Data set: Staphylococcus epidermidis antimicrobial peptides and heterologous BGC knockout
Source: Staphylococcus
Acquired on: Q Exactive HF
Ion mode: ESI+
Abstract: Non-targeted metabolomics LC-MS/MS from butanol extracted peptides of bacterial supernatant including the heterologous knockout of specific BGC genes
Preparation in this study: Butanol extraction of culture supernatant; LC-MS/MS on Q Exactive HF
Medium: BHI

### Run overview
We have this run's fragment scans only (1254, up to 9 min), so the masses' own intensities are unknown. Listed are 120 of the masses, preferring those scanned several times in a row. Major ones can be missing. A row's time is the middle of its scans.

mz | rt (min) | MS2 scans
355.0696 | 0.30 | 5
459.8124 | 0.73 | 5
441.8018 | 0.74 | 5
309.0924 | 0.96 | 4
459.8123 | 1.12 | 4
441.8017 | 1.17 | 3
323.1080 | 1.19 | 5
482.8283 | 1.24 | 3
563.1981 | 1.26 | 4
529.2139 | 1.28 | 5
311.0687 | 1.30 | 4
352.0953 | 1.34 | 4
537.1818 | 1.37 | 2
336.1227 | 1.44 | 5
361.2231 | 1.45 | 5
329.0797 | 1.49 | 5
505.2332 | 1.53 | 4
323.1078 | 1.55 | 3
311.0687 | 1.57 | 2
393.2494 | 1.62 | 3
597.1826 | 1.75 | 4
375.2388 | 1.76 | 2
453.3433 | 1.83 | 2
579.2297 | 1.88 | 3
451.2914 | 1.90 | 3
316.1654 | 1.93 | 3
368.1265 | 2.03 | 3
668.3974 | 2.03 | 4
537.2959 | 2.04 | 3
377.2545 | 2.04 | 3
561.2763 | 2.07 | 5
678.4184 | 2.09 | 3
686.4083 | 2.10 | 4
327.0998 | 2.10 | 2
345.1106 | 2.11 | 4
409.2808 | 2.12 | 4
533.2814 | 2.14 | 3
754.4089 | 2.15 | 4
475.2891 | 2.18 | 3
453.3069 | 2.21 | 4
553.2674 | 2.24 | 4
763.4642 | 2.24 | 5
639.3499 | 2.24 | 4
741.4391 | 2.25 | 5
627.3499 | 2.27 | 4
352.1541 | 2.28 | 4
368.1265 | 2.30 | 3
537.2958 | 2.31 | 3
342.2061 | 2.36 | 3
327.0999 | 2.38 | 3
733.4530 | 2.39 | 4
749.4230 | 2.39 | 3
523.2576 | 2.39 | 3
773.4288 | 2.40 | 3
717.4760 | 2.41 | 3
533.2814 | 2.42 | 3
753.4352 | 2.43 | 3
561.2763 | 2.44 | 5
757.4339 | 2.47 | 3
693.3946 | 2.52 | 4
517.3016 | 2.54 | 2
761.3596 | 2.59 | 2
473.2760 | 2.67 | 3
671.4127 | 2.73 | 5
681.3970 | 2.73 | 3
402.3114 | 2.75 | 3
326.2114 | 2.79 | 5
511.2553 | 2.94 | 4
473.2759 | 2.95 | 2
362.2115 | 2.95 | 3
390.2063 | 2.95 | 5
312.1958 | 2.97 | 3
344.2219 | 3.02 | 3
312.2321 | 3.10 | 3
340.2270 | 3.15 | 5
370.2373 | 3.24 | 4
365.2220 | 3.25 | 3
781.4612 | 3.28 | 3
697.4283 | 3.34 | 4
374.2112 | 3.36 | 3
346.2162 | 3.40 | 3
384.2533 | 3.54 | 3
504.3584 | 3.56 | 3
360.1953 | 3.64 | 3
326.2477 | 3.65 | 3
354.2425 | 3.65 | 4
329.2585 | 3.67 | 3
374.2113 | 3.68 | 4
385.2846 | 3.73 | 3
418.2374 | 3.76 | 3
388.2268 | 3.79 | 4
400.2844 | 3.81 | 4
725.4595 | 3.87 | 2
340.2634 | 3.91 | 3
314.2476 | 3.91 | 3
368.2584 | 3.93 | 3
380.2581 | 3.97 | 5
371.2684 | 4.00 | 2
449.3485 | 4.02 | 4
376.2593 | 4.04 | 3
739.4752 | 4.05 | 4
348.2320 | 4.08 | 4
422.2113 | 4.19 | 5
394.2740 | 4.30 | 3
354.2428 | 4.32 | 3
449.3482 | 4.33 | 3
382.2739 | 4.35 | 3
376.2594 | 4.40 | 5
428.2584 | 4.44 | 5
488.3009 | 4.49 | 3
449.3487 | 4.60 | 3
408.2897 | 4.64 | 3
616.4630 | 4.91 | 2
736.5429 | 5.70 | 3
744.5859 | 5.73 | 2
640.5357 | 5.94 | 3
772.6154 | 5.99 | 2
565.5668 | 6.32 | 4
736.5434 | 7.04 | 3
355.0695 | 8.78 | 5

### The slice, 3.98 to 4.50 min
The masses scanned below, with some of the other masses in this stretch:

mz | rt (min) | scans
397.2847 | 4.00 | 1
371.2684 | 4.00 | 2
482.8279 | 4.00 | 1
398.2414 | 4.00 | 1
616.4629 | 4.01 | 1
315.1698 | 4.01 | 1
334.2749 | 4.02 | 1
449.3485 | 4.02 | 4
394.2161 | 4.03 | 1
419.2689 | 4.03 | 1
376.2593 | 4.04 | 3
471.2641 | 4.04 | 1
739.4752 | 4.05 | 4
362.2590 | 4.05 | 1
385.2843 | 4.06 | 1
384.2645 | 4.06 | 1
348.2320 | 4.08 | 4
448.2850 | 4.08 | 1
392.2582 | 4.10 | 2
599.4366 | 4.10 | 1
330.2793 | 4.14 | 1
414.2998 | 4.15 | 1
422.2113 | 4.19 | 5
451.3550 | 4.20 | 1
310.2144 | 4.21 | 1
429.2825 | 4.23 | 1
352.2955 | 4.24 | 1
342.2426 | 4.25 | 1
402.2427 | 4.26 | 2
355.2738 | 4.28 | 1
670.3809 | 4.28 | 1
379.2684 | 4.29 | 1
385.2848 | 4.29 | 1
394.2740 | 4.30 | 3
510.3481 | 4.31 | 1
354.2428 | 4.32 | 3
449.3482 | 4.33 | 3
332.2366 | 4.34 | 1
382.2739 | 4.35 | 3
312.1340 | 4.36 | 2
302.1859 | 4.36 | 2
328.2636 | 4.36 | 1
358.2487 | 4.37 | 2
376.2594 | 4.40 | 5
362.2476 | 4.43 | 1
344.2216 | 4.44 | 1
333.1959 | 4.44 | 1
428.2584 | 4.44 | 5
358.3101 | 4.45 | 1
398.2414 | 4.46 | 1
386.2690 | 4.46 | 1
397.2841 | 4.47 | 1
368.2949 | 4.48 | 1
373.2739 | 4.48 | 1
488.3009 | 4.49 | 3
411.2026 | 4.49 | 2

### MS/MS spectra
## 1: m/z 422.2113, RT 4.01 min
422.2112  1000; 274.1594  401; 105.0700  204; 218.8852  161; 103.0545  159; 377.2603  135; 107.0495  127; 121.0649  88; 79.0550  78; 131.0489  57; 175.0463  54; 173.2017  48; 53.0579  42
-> By mass alone: 173.2017 C10H25N2+, 121.0649 C8H9O+, 107.0495 C7H7O+, 105.0700 C8H9+, 103.0545 C8H7+.

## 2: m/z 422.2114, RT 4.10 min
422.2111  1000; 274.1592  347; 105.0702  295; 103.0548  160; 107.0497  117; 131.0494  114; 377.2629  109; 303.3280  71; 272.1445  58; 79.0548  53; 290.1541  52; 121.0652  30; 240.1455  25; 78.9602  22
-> Candidate ion formulas, none certain: C29H28NO2+, score 0.90. Under C29H28NO2+: assigned product ions: 290.1541 C20H20NO+, 274.1592 C20H20N+, 272.1445 C20H18N+, 131.0494 C9H7O+, 121.0652 C8H9O+, 107.0497 C7H7O+, 105.0702 C8H9+, 103.0548 C8H7+, 79.0548 C6H7+.

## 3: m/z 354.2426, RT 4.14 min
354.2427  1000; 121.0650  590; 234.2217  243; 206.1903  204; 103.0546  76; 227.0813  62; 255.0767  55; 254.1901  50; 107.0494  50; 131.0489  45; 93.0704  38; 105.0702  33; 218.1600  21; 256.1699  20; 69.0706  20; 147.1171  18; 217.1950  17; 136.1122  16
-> Likely formula C23H31NO2 ([M+H]+, ion C23H32NO2+). Confidence 0.85.
Assigned peaks: 93.0704 C7H9+; 103.0546 C8H7+; 105.0702 C8H9+; 107.0494 C7H7O+; 121.0650 C8H9O+; 131.0489 C9H7O+; 206.1903 C14H24N+ loss of C9H8O2; 234.2217 C16H28N+ loss of C7H4O2; 254.1901 C18H24N+ loss of C5H8O2; 354.2427 C23H32NO2+ precursor

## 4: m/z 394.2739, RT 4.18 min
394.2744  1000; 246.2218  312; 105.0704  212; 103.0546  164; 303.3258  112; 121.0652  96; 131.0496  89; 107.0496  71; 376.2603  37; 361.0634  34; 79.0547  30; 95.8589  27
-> Ion formula C26H36NO2+; adduct and structure open. Confidence 0.99.
Assigned peaks: 79.0547 C6H7+; 103.0546 C8H7+; 105.0704 C8H9+; 107.0496 C7H7O+; 121.0652 C8H9O+; 131.0496 C9H7O+; 246.2218 C17H28N+ loss of C9H8O2; 394.2744 C26H36NO2+ precursor

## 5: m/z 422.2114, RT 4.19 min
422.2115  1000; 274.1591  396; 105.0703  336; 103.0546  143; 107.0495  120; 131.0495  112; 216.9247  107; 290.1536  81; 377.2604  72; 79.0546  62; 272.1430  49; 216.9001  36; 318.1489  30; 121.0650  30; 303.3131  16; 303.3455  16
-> Candidate ion formulas, none certain: C29H28NO2+, score 0.80; C21H32N3O4S+, score 0.10. Under C29H28NO2+: assigned ions: 318.1489 C21H20NO2+, 274.1591 C20H20N+, 131.0495 C9H7O+, 121.0650 C8H9O+, 107.0495 C7H7O+, 105.0703 C8H9+, 103.0546 C8H7+, 79.0546 C6H7+.

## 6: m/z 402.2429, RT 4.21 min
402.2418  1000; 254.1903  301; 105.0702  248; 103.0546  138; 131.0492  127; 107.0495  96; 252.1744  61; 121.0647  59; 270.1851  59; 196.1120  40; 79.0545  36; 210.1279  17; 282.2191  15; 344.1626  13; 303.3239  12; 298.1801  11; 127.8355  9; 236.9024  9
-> Best ion formula, uncertain: C27H32NO2+. Confidence 0.66.
Assigned peaks: 79.0545 C6H7+; 103.0546 C8H7+; 105.0702 C8H9+; 107.0495 C7H7O+; 121.0647 C8H9O+; 131.0492 C9H7O+; 196.1120 C14H14N+; 210.1279 C15H16N+ loss of C12H16O2; 252.1744 C18H22N+ loss of C9H10O2; 254.1903 C18H24N+ loss of C9H8O2; 270.1851 C18H24NO+ loss of C9H8O; 402.2418 C27H32NO2+ precursor

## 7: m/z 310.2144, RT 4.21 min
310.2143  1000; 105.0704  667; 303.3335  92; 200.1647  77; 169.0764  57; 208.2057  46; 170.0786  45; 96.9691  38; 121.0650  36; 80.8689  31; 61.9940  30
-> By mass alone: 121.0650 C8H9O+, 105.0704 C8H9+.

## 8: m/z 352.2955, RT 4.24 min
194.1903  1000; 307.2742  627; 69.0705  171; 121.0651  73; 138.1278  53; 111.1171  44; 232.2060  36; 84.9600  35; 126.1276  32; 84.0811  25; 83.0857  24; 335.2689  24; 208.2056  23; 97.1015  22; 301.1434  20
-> Ion formula C20H38N3O2+; adduct and structure open. Confidence 0.99. Likely class: Carboxylic acids and derivatives.
Assigned peaks: 69.0705 C5H9+; 111.1171 C8H15+; 121.0651 C8H9O+; 138.1278 C9H16N+; 194.1903 C13H24N+ loss of C7H14N2O2; 307.2742 C19H35N2O+ loss of CH3NO

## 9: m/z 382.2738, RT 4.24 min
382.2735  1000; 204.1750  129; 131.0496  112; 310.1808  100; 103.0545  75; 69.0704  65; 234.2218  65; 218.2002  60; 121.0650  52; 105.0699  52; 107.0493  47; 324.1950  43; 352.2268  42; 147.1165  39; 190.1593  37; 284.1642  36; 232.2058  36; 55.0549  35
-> Ion formula C25H36NO2+; adduct and structure open. Confidence 0.98.
Assigned peaks: 55.0549 C4H7+; 69.0704 C5H9+; 103.0545 C8H7+; 105.0699 C8H9+; 107.0493 C7H7O+; 121.0650 C8H9O+; 131.0496 C9H7O+; 147.1165 C11H15+; 190.1593 C13H20N+ loss of C12H16O2; 204.1750 C14H22N+ loss of C11H14O2; 232.2058 C16H26N+ loss of C9H10O2; 234.2218 C16H28N+ loss of C9H8O2; 310.1808 C20H24NO2+ loss of C5H12; 382.2735 C25H36NO2+ precursor

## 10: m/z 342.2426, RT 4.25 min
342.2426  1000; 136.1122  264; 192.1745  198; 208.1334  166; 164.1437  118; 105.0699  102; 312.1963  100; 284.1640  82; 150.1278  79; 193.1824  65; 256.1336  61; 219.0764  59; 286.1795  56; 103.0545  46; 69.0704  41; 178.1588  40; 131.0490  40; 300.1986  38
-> Likely formula C22H31NO2 ([M+H]+, ion C22H32NO2+). Confidence 0.93. Likely class: Carboxylic acids and derivatives.
Assigned peaks: 69.0704 C5H9+; 103.0545 C8H7+; 105.0699 C8H9+; 131.0490 C9H7O+; 136.1122 C9H14N+; 150.1278 C10H16N+ loss of C12H16O2; 164.1437 C11H18N+ loss of C11H14O2; 178.1588 C12H20N+ loss of C10H12O2; 192.1745 C13H22N+ loss of C9H10O2; 208.1334 C12H18NO2+ loss of C10H14; 256.1336 C16H18NO2+ loss of C6H14; 312.1963 C20H26NO2+ loss of C2H6; 342.2426 C22H32NO2+ precursor

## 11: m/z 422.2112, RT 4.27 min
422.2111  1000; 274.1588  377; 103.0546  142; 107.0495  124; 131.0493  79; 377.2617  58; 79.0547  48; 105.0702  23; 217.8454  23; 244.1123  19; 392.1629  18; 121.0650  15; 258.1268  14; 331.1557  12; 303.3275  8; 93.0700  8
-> By mass alone: 107.0495 C7H7O+, 105.0702 C8H9+, 103.0546 C8H7+, 79.0547 C6H7+. Candidate ion formulas, none certain: C21H32N3O4S+, score 0.12.

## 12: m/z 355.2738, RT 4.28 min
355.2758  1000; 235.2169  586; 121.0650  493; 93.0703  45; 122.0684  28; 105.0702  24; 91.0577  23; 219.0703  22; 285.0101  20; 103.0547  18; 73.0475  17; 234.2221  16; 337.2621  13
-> Level 4: C23H34N2O | [M+H]+.
Assigned peaks: 93.0703 C7H9+; 105.0702 C8H9+; 121.0650 C8H9O+; 235.2169 C15H27N2+ loss of C8H8O; 355.2758 C23H35N2O+ precursor

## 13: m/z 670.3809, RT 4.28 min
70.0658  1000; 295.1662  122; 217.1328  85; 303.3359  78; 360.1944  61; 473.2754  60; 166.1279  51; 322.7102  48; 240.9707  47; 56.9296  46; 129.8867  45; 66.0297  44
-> Likely formula C35H51N5O8 ([M+H]+, ion C35H52N5O8+). Confidence 0.95.
Assigned peaks: 70.0658 C4H8N+; 295.1662 C15H23N2O4+

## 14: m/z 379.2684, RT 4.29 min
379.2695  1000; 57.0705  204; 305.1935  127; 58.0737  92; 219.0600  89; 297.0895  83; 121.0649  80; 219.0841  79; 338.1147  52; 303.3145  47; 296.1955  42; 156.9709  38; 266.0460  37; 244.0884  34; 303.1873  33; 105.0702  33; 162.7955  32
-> By mass alone: 121.0649 C8H9O+, 105.0702 C8H9+, 57.0705 C4H9+.

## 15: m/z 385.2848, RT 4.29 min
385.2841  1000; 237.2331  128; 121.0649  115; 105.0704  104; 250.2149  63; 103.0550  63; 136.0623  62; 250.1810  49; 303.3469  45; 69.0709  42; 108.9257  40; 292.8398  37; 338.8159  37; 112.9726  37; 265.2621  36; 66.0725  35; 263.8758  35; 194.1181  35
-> Best ion formula, uncertain: C24H37N2O2+. Confidence 0.68.
Assigned peaks: 69.0709 C5H9+; 103.0550 C8H7+; 105.0704 C8H9+; 121.0649 C8H9O+; 194.1181 C11H16NO2+ loss of C13H21N; 237.2331 C15H29N2+ loss of C9H8O2; 250.1810 C15H24NO2+ loss of C9H13N; 385.2841 C24H37N2O2+ precursor

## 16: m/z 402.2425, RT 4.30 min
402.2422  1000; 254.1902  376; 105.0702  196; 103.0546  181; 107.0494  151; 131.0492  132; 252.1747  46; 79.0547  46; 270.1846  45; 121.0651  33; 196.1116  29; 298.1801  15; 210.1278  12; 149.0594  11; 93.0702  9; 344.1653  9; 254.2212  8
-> Best ion formula, uncertain: C27H32NO2+. Confidence 0.66.
Assigned peaks: 79.0547 C6H7+; 103.0546 C8H7+; 105.0702 C8H9+; 107.0494 C7H7O+; 121.0651 C8H9O+; 131.0492 C9H7O+; 252.1747 C18H22N+ loss of C9H10O2; 254.1902 C18H24N+ loss of C9H8O2; 298.1801 C19H24NO2+ loss of C8H8; 402.2422 C27H32NO2+ precursor

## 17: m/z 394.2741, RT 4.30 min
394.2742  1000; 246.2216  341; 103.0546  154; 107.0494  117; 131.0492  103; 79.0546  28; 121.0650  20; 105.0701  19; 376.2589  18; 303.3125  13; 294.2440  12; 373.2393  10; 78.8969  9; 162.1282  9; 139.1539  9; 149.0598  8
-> Ion formula C26H36NO2+; adduct and structure open. Confidence 0.99.
Assigned peaks: 79.0546 C6H7+; 103.0546 C8H7+; 105.0701 C8H9+; 107.0494 C7H7O+; 121.0650 C8H9O+; 131.0492 C9H7O+; 246.2216 C17H28N+ loss of C9H8O2; 394.2742 C26H36NO2+ precursor

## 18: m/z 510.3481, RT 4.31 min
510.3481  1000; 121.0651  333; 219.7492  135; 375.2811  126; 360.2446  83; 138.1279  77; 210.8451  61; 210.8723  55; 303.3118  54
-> Best ion formula, uncertain: C34H44N3O+. Confidence 0.59.
Assigned peaks: 121.0651 C8H9O+; 138.1279 C9H16N+; 360.2446 C24H30N3+ loss of C10H14O; 375.2811 C26H35N2+ loss of C8H9NO; 510.3481 C34H44N3O+ precursor

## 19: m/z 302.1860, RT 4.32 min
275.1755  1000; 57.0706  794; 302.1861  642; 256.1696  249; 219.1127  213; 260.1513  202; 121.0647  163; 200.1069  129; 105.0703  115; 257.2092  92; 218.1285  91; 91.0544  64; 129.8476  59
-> Precursor loses HCN to 275.1755. By mass alone: 121.0647 C8H9O+, 105.0703 C8H9+, 91.0544 C7H7+.

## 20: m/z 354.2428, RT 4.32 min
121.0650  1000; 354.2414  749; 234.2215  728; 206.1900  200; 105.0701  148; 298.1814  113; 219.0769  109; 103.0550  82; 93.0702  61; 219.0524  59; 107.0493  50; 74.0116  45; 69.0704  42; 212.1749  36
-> Precursor loses C4H8 to 298.1814. Candidate ion formulas, none certain: C23H32NO2+, score 0.66. If right, neutral C23H31NO2, [M+H]+. Under C23H32NO2+: assigned ions: 298.1814 C19H24NO2+, 234.2215 C16H28N+, 206.1900 C14H24N+, 121.0650 C8H9O+, 107.0493 C7H7O+, 105.0701 C8H9+, 103.0550 C8H7+, 93.0702 C7H9+, 69.0704 C5H9+.

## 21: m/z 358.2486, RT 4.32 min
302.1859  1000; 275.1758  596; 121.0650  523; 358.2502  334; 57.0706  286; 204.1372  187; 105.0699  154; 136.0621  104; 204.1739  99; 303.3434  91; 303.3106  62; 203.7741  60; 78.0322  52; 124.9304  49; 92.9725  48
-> Ion formula C21H32N3O2+; adduct and structure open. Another ion of the same compound would help confirm this. Confidence 0.93.
Assigned peaks: 57.0706 C4H9+; 105.0699 C8H9+; 121.0650 C8H9O+; 275.1758 C16H23N2O2+ loss of C5H9N; 358.2502 C21H32N3O2+ precursor

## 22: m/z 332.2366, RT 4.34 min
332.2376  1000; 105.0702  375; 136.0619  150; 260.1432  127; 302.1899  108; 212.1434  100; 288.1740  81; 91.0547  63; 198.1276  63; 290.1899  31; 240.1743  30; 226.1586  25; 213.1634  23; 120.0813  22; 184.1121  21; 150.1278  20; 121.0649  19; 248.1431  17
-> Best ion formula, uncertain: C24H30N+. Confidence 0.56.
Assigned peaks: 91.0547 C7H7+; 105.0702 C8H9+; 120.0813 C8H10N+; 150.1278 C10H16N+ loss of C14H14; 184.1121 C13H14N+ loss of C11H16; 198.1276 C14H16N+ loss of C10H14; 212.1434 C15H18N+ loss of C9H12; 213.1634 C16H21+ loss of C8H9N; 248.1431 C18H18N+ loss of C6H12; 260.1432 C19H18N+ loss of C5H12; 332.2376 C24H30N+ precursor

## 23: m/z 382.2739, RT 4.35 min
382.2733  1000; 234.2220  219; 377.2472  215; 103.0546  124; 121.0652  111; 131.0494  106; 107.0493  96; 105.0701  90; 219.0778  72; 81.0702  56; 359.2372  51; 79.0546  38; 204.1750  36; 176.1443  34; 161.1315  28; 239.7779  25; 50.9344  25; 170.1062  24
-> Ion formula C25H36NO2+; adduct and structure open. This scan alone may not settle the call. Confidence 0.97.
Assigned peaks: 79.0546 C6H7+; 81.0702 C6H9+; 103.0546 C8H7+; 105.0701 C8H9+; 107.0493 C7H7O+; 121.0652 C8H9O+; 131.0494 C9H7O+; 176.1443 C12H18N+; 204.1750 C14H22N+ loss of C11H14O2; 234.2220 C16H28N+ loss of C9H8O2; 382.2733 C25H36NO2+ precursor

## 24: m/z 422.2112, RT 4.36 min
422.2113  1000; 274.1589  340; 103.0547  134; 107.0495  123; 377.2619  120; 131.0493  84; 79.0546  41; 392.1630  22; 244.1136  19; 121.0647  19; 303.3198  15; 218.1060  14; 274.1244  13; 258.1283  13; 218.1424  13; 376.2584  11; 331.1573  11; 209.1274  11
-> By mass alone: 121.0647 C8H9O+, 107.0495 C7H7O+, 103.0547 C8H7+, 79.0546 C6H7+.

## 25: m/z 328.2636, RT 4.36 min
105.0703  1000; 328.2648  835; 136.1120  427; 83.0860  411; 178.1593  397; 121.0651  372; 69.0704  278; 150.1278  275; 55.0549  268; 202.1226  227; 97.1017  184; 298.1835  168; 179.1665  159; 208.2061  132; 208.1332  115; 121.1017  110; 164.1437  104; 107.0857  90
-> Best ion formula, uncertain: C22H34NO+. Confidence 0.82.
Assigned peaks: 55.0549 C4H7+; 69.0704 C5H9+; 83.0860 C6H11+; 97.1017 C7H13+; 105.0703 C8H9+; 107.0857 C8H11+; 121.0651 C8H9O+; 121.1017 C9H13+; 136.1120 C9H14N+ loss of C13H20O; 150.1278 C10H16N+ loss of C12H18O; 164.1437 C11H18N+ loss of C11H16O; 178.1593 C12H20N+ loss of C10H14O; 202.1226 C13H16NO+ loss of C9H18; 208.2061 C14H26N+ loss of C8H8O; 328.2648 C22H34NO+ precursor

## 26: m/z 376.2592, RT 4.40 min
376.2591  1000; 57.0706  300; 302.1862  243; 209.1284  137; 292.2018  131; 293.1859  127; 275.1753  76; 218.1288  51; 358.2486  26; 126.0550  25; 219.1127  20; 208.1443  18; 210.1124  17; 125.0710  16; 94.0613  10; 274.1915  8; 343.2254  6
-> Likely CC(C)(C)C(=O)Nc1cc(NC(=O)C(C)(C)C)cc(NC(=O)C(C)(C)C)c1 (C21H33N3O3, [M+H]+). Confidence 0.75. Likely class: Benzene and substituted derivatives.
Structure candidates for C21H33N3O3 [M+H]+, most likely first: CC(C)(C)C(=O)Nc1cc(NC(=O)C(C)(C)C)cc(NC(=O)C(C)(C)C)c1 0.75; something else 0.25
Assigned peaks: 57.0706 C4H9+ (piece *C(C)(C)C); 125.0710 C6H9N2O+; 126.0550 C6H8NO2+; 208.1443 C11H18N3O+ loss of C10H16O2; 209.1284 C11H17N2O2+ loss of C10H17NO; 210.1124 C11H16NO3+ loss of C10H18N2; 218.1288 C12H16N3O+ loss of C9H18O2; 219.1127 C12H15N2O2+ loss of C9H19NO; 275.1753 C16H23N2O2+ (piece *c1cc(NC(=O)C(C)(C)C)cc(NC(=O)C(C)(C)C)c1); 292.2018 C16H26N3O2+ (piece *Nc1cc(NC(=O)C(C)(C)C)cc(NC(=O)C(C)(C)C)c1); 293.1859 C16H25N2O3+ loss of C5H9N; 302.1862 C17H24N3O2+ loss of C4H10O; 376.2591 C21H34N3O3+ precursor

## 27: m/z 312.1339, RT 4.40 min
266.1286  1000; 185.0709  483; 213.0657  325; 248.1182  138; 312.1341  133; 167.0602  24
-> Likely formula C17H17N3O3 ([M+H]+, ion C17H18N3O3+). Confidence 1.00.
Structure candidates for C17H17N3O3 [M+H]+, most likely first: CC(C)C(NC(=O)c1cc2c(cn1)[nH]c1ccccc12)C(=O)O 0.31; CC(C)C(NC(=O)c1nccc2c1[nH]c1ccccc12)C(=O)O (in silico) 0.09; something else 0.60
Assigned peaks: 185.0709 C11H9N2O+ loss of C6H9NO2; 213.0657 C12H9N2O2+ loss of C5H9NO; 248.1182 C16H14N3+ loss of CH2O2 + H2O; 266.1286 C16H16N3O+ loss of CH2O2; 312.1341 C17H18N3O3+ precursor

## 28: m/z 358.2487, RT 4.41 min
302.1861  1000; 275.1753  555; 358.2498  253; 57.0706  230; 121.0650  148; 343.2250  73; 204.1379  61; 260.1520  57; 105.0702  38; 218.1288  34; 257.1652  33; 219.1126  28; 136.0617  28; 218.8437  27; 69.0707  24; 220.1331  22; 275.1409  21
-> Elutes with scan 26, and the two masses fit one molecule, C21H33N3O3, as [M+H]+ there and [M+H-H2O]+ here. That would make the ion C21H32N3O2+.

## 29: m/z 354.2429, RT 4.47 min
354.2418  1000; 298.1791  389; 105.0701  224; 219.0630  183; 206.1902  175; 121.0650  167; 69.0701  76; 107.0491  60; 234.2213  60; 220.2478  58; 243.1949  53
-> Likely formula C23H31NO2 ([M+H]+, ion C23H32NO2+). This scan alone may not settle the call. Confidence 0.80.
Assigned peaks: 69.0701 C5H9+; 105.0701 C8H9+; 107.0491 C7H7O+; 121.0650 C8H9O+; 206.1902 C14H24N+ loss of C9H8O2; 234.2213 C16H28N+ loss of C7H4O2; 354.2418 C23H32NO2+ precursor

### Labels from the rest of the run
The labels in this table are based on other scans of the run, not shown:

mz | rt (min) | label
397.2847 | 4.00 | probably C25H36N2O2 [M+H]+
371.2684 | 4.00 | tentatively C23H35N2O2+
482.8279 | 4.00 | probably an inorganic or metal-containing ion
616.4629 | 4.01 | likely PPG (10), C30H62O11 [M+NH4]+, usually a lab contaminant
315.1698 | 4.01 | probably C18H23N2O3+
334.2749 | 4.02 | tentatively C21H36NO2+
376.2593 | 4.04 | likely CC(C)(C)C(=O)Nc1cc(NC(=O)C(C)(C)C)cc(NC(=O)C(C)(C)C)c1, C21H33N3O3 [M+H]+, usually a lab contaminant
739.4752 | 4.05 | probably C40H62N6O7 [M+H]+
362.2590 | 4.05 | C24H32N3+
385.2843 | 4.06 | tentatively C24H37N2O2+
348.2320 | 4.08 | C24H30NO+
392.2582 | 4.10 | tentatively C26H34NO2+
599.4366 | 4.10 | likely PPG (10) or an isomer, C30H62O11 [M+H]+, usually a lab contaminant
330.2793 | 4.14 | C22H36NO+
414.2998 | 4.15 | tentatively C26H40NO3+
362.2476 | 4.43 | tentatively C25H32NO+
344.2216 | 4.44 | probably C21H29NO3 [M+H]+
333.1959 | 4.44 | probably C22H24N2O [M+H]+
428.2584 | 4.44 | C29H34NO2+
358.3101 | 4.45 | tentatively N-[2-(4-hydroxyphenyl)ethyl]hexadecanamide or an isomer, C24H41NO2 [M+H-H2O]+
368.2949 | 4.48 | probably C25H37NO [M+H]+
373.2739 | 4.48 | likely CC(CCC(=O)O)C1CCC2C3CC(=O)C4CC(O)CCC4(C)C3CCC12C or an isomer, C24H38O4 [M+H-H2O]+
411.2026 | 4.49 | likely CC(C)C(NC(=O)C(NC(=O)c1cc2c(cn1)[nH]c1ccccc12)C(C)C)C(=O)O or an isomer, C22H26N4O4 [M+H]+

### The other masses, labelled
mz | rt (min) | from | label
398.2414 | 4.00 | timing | probably [M+Na]+ of the molecule that gives 376.2593 (C21H33N3O3), usually a lab contaminant
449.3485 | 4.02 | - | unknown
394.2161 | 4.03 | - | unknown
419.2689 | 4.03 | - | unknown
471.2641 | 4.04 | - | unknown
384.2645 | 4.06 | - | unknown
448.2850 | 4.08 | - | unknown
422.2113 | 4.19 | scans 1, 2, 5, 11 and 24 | unknown
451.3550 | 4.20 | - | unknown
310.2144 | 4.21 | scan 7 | unknown
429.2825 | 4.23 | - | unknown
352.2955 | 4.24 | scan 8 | C20H38N3O2+
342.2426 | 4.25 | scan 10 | probably C22H31NO2 [M+H]+
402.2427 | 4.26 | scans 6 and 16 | tentatively C27H32NO2+
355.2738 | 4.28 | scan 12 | probably C23H34N2O [M+H]+
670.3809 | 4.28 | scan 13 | probably C35H51N5O8 [M+H]+
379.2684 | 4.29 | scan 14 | unknown
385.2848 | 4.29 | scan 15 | tentatively C24H37N2O2+
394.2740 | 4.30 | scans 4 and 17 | C26H36NO2+
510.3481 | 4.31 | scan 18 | tentatively C34H44N3O+
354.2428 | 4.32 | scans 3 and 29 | probably C23H31NO2 [M+H]+
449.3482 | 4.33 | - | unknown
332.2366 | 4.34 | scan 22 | tentatively C24H30N+
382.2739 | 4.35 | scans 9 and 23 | C25H36NO2+
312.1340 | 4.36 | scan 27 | probably C17H17N3O3 [M+H]+
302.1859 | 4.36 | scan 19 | unknown
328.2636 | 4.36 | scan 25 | tentatively C22H34NO+
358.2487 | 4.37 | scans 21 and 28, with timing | probably [M+H-H2O]+ of the molecule that gives 376.2594 (C21H33N3O3), usually a lab contaminant
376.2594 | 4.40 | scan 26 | likely CC(C)(C)C(=O)Nc1cc(NC(=O)C(C)(C)C)cc(NC(=O)C(C)(C)C)c1, C21H33N3O3 [M+H]+, usually a lab contaminant
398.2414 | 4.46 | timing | probably [M+Na]+ of the molecule that gives 376.2594 (C21H33N3O3), usually a lab contaminant
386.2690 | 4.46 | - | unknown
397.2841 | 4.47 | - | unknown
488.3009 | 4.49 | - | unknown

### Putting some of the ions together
- At 4.04 min, 2 masses probably come from one molecule, likely CC(C)(C)C(=O)Nc1cc(NC(=O)C(C)(C)C)cc(NC(=O)C(C)(C)C)c1 (C21H33N3O3), usually a lab contaminant: 376.2593 [M+H]+ and 398.2414 [M+Na]+.
- At 4.40 min, 3 masses probably come from one molecule, likely CC(C)(C)C(=O)Nc1cc(NC(=O)C(C)(C)C)cc(NC(=O)C(C)(C)C)c1 (C21H33N3O3), usually a lab contaminant: 376.2594 [M+H]+, 398.2414 [M+Na]+ and 358.2487 [M+H-H2O]+.